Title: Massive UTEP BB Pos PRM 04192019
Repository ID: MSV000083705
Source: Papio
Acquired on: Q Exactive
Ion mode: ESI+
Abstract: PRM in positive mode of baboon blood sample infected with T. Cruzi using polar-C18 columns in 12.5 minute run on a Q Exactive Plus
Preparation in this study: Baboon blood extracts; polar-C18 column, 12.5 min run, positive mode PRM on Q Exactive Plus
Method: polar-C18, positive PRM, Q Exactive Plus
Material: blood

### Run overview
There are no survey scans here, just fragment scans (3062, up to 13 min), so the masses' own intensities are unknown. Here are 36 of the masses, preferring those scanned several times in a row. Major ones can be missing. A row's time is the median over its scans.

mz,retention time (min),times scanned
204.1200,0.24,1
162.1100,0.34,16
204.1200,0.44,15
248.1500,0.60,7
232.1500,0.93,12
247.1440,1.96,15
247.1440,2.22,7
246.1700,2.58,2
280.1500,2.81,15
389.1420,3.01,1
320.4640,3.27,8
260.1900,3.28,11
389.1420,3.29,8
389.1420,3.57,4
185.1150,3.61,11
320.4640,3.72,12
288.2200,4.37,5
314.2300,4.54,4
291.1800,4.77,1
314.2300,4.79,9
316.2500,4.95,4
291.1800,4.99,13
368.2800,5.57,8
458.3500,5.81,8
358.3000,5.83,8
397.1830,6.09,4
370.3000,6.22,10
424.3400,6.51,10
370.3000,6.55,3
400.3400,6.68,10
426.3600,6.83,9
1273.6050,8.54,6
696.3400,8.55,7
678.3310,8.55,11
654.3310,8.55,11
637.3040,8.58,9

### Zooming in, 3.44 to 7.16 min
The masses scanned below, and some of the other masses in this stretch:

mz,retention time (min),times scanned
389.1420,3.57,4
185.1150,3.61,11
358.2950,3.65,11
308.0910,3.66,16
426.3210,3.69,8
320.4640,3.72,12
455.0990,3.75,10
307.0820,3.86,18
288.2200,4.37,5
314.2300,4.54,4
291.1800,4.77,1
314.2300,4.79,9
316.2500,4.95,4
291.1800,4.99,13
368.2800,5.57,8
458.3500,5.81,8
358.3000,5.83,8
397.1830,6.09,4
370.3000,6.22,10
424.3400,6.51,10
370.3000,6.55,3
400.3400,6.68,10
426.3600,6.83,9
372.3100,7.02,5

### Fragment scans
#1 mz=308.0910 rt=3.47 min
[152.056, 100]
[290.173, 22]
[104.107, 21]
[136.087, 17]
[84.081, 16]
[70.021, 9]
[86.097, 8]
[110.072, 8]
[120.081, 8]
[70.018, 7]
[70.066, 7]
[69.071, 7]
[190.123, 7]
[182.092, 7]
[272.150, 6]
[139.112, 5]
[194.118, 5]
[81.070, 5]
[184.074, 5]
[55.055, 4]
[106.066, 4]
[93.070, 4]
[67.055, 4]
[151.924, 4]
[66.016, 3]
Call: Tentative composition C17H11N5Na+. A better scan would help confirm this.

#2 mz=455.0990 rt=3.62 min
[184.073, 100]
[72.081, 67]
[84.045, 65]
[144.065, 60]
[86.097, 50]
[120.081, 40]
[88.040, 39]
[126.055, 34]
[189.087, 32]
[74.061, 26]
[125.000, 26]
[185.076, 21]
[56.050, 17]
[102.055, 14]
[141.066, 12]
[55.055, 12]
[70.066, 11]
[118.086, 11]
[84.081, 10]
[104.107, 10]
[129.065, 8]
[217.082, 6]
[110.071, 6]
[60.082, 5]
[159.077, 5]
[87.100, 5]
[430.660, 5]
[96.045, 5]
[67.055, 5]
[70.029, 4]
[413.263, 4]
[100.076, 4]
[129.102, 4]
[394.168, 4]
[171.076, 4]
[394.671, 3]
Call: Fragments with one fitting formula: 120.081 C8H10N+, 118.086 C5H12NO2+, 104.107 C5H14NO+, 102.055 C4H8NO2+, 88.040 C3H6NO2+, 86.097 C5H12N+, 84.081 C5H10N+, 84.045 C4H6NO+, 74.061 C3H8NO+, 72.081 C4H10N+, 70.066 C4H8N+, 60.082 C3H10N+, 56.050 C3H6N+, 55.055 C4H7+.

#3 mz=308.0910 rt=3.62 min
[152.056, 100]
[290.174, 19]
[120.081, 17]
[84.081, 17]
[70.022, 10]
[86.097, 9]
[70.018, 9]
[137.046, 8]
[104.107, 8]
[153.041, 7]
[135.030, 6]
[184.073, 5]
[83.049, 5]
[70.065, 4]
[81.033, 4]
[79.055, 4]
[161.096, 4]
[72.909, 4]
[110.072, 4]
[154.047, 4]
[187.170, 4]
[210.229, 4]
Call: Fragments with one fitting formula: 104.107 C5H14NO+, 86.097 C5H12N+, 84.081 C5H10N+. Ranked ion formulas (unconfirmed): C10H18N3O6S+ 0.09.

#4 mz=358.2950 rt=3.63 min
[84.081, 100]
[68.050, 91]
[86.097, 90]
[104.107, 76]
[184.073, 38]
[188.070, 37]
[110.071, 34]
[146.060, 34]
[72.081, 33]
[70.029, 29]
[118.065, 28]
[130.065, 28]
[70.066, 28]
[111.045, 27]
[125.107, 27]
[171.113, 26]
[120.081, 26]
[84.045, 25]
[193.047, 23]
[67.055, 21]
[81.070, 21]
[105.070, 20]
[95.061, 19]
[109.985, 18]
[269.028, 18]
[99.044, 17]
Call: Ranked ion formulas (unconfirmed): C20H40NO4+ 0.76. Assuming C20H40NO4+: fragment formulas: 130.065 C9H8N+, 120.081 C8H10N+, 118.065 C8H8N+, 111.045 C6H7O2+, 105.070 C8H9+, 104.107 C5H14NO+, 99.044 C5H7O2+, 86.097 C5H12N+, 84.081 C5H10N+, 84.045 C4H6NO+, 81.070 C6H9+, 72.081 C4H10N+, 70.066 C4H8N+, 70.029 C3H4NO+, 68.050 C4H6N+, 67.055 C5H7+.

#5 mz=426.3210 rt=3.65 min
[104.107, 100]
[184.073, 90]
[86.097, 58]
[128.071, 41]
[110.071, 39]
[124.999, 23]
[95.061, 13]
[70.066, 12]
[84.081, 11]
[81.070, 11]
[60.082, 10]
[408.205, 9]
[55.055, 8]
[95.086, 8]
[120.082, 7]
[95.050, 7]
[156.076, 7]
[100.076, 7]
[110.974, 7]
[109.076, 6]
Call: Fragments with one fitting formula: 120.082 C8H10N+, 109.076 C6H9N2+, 104.107 C5H14NO+, 95.086 C7H11+, 95.061 C5H7N2+, 86.097 C5H12N+, 84.081 C5H10N+, 81.070 C6H9+, 70.066 C4H8N+, 60.082 C3H10N+, 55.055 C4H7+.

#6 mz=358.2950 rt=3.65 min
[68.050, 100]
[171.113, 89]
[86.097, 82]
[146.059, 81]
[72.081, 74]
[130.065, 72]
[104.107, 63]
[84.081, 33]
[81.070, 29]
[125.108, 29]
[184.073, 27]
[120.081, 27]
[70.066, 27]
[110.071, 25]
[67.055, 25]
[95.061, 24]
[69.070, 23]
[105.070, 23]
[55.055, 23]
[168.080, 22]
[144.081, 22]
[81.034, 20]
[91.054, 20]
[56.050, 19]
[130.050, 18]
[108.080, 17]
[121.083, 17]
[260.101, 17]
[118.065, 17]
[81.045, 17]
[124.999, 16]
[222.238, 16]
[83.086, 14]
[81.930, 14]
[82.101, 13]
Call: Tentative composition C20H40NO4+. A better scan would help confirm this. Estimated probability 0.81.
Assigned peaks:
  55.055 C4H7+
  67.055 C5H7+
  69.070 C5H9+
  81.034 C5H5O+
  81.070 C6H9+
  83.086 C6H11+
  91.054 C7H7+
  105.070 C8H9+

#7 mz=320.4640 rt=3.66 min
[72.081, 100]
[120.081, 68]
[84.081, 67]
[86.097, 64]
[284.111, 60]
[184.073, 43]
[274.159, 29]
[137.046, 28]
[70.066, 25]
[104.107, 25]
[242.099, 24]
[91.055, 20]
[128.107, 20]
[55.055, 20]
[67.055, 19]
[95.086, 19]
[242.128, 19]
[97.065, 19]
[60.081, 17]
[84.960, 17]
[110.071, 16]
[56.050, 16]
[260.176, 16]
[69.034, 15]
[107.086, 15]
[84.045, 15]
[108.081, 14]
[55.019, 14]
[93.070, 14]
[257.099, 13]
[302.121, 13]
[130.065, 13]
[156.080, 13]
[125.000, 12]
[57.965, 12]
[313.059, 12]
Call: Fragments with one fitting formula: 108.081 C7H10N+, 107.086 C8H11+, 104.107 C5H14NO+, 95.086 C7H11+, 93.070 C7H9+, 91.055 C7H7+, 86.097 C5H12N+, 84.081 C5H10N+, 84.045 C4H6NO+, 72.081 C4H10N+, 70.066 C4H8N+, 67.055 C5H7+, 60.081 C3H10N+, 56.050 C3H6N+, 55.055 C4H7+, 55.019 C3H3O+.

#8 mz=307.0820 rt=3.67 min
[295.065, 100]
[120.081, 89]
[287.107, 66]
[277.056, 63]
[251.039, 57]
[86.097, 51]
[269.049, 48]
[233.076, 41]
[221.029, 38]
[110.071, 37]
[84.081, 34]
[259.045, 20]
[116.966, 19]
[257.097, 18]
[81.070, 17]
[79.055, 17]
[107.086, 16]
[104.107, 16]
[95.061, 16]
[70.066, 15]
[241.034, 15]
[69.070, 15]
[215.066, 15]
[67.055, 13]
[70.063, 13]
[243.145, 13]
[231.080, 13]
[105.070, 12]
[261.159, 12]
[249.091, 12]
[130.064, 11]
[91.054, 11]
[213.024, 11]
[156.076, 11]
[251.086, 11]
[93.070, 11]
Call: Tentative composition C16H11N4O3+. This spectrum alone may not be enough to confirm it.

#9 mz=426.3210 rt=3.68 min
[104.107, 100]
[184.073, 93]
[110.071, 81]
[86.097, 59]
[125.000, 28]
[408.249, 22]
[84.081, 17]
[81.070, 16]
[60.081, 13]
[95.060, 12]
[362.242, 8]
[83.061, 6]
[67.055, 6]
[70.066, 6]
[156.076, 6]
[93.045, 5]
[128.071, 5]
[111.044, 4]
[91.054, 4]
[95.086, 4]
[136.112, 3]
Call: Fragments with one fitting formula: 104.107 C5H14NO+, 86.097 C5H12N+, 84.081 C5H10N+, 83.061 C4H7N2+, 81.070 C6H9+, 70.066 C4H8N+, 67.055 C5H7+, 60.081 C3H10N+.

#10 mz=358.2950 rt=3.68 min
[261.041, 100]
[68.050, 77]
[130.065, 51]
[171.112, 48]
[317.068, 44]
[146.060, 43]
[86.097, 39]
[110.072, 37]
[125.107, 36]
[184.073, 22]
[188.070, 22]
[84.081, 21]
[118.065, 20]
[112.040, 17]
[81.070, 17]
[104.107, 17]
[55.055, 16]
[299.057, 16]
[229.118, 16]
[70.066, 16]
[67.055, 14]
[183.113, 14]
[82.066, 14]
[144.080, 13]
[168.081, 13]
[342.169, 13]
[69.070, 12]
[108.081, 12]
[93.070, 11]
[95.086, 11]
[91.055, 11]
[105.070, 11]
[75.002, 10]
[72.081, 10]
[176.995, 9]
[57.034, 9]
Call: Tentative composition C20H40NO4+. A better scan would help confirm this. Estimated probability 0.81.
Assigned peaks:
  55.055 C4H7+
  57.034 C3H5O+
  67.055 C5H7+
  69.070 C5H9+
  81.070 C6H9+
  91.055 C7H7+
  93.070 C7H9+
  95.086 C7H11+
  105.070 C8H9+

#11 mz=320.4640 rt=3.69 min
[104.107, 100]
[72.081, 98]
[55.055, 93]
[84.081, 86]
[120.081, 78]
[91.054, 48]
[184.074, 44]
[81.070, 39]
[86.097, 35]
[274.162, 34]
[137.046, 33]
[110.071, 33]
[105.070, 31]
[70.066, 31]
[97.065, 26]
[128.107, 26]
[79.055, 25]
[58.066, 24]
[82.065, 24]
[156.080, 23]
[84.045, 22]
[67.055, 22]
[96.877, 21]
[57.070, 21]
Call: Fragments with one fitting formula: 120.081 C8H10N+, 105.070 C8H9+, 104.107 C5H14NO+, 91.054 C7H7+, 86.097 C5H12N+, 84.081 C5H10N+, 84.045 C4H6NO+, 82.065 C5H8N+, 81.070 C6H9+, 79.055 C6H7+, 72.081 C4H10N+, 70.066 C4H8N+, 67.055 C5H7+, 58.066 C3H8N+, 57.070 C4H9+, 55.055 C4H7+.

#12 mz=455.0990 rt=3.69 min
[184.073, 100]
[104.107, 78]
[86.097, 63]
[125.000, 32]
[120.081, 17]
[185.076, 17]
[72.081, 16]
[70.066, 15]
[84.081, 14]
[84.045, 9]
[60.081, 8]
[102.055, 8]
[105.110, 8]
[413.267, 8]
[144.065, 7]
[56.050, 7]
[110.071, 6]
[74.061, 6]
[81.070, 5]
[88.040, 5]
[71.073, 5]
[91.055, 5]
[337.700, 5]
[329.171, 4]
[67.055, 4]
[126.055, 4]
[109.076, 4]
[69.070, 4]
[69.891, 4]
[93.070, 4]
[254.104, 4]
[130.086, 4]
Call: Fragments with one fitting formula: 104.107 C5H14NO+, 102.055 C4H8NO2+, 88.040 C3H6NO2+, 86.097 C5H12N+, 84.081 C5H10N+, 84.045 C4H6NO+, 81.070 C6H9+, 74.061 C3H8NO+, 72.081 C4H10N+, 70.066 C4H8N+, 60.081 C3H10N+, 56.050 C3H6N+.

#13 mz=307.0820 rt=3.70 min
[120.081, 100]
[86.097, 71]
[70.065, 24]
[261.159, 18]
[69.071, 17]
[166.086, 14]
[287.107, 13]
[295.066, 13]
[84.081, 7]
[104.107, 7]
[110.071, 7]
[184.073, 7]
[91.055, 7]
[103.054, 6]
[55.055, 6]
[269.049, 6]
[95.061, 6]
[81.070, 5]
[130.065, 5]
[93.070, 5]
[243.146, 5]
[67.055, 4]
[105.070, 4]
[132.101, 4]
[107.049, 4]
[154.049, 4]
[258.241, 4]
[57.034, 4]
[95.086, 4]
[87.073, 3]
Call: Tentative composition C16H11N4O3+. This spectrum alone may not be enough to confirm it.

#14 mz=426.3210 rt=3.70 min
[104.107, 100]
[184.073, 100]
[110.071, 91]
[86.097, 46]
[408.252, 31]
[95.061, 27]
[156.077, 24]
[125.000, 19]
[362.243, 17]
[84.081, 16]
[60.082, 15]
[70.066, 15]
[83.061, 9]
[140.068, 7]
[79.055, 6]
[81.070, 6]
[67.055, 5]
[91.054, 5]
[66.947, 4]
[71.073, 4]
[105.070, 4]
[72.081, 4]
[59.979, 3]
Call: Fragments with one fitting formula: 104.107 C5H14NO+, 95.061 C5H7N2+, 91.054 C7H7+, 86.097 C5H12N+, 84.081 C5H10N+, 83.061 C4H7N2+, 81.070 C6H9+, 79.055 C6H7+, 70.066 C4H8N+, 67.055 C5H7+, 60.082 C3H10N+.

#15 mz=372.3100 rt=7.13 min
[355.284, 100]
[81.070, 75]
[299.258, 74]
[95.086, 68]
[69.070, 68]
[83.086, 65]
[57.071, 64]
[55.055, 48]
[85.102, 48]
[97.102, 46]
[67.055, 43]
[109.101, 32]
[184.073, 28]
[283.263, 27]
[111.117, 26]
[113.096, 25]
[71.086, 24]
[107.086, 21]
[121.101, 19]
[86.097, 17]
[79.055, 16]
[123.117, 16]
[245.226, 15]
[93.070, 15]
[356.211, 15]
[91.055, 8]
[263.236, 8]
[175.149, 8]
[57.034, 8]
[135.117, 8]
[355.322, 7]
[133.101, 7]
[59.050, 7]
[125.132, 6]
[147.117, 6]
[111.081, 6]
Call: The ion is C21H42NO4+. Estimated probability 1.00.
Assigned peaks:
  55.055 C4H7+
  57.034 C3H5O+
  57.071 C4H9+
  59.050 C3H7O+
  67.055 C5H7+
  69.070 C5H9+
  71.086 C5H11+
  79.055 C6H7+
  81.070 C6H9+
  83.086 C6H11+
  85.102 C6H13+
  91.055 C7H7+
  93.070 C7H9+
  95.086 C7H11+
  97.102 C7H13+
  107.086 C8H11+
  109.101 C8H13+
  111.081 C7H11O+
  111.117 C8H15+
  113.096 C7H13O+
  121.101 C9H13+
  123.117 C9H15+
  125.132 C9H17+
  133.101 C10H13+
  135.117 C10H15+
  147.117 C11H15+
  175.149 C13H19+
  245.226 C18H29+
  263.236 C18H31O+
  283.263 C18H35O2+ loss of C3H7NO2
  299.258 C18H35O3+ loss of C3H7NO
  355.284 C21H39O4+ loss of NH3

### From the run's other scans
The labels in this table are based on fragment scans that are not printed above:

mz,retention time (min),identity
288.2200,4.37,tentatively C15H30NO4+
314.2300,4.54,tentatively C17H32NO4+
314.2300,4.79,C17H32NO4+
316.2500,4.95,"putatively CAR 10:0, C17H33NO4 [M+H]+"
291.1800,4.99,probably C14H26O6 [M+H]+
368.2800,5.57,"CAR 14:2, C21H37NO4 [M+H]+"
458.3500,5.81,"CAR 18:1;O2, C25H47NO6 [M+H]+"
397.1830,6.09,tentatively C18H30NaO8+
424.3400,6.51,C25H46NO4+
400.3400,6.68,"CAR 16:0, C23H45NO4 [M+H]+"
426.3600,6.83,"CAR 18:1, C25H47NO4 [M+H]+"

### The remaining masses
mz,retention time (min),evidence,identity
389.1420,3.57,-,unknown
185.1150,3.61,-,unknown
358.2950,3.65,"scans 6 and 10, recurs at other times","tentatively C20H40NO4+ (perhaps background, or a peak's tail)"
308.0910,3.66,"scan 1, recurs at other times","tentatively C17H11N5Na+ (perhaps background, or a peak's tail)"
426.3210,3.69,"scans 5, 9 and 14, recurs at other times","unknown (perhaps background, or a peak's tail)"
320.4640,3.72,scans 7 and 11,unknown
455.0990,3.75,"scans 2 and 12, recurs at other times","unknown (perhaps background, or a peak's tail)"
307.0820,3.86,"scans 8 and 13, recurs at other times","tentatively C16H11N4O3+ (perhaps background, or a peak's tail)"
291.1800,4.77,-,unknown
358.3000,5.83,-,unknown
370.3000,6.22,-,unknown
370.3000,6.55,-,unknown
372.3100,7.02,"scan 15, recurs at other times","C21H42NO4+ (perhaps background, or a peak's tail)"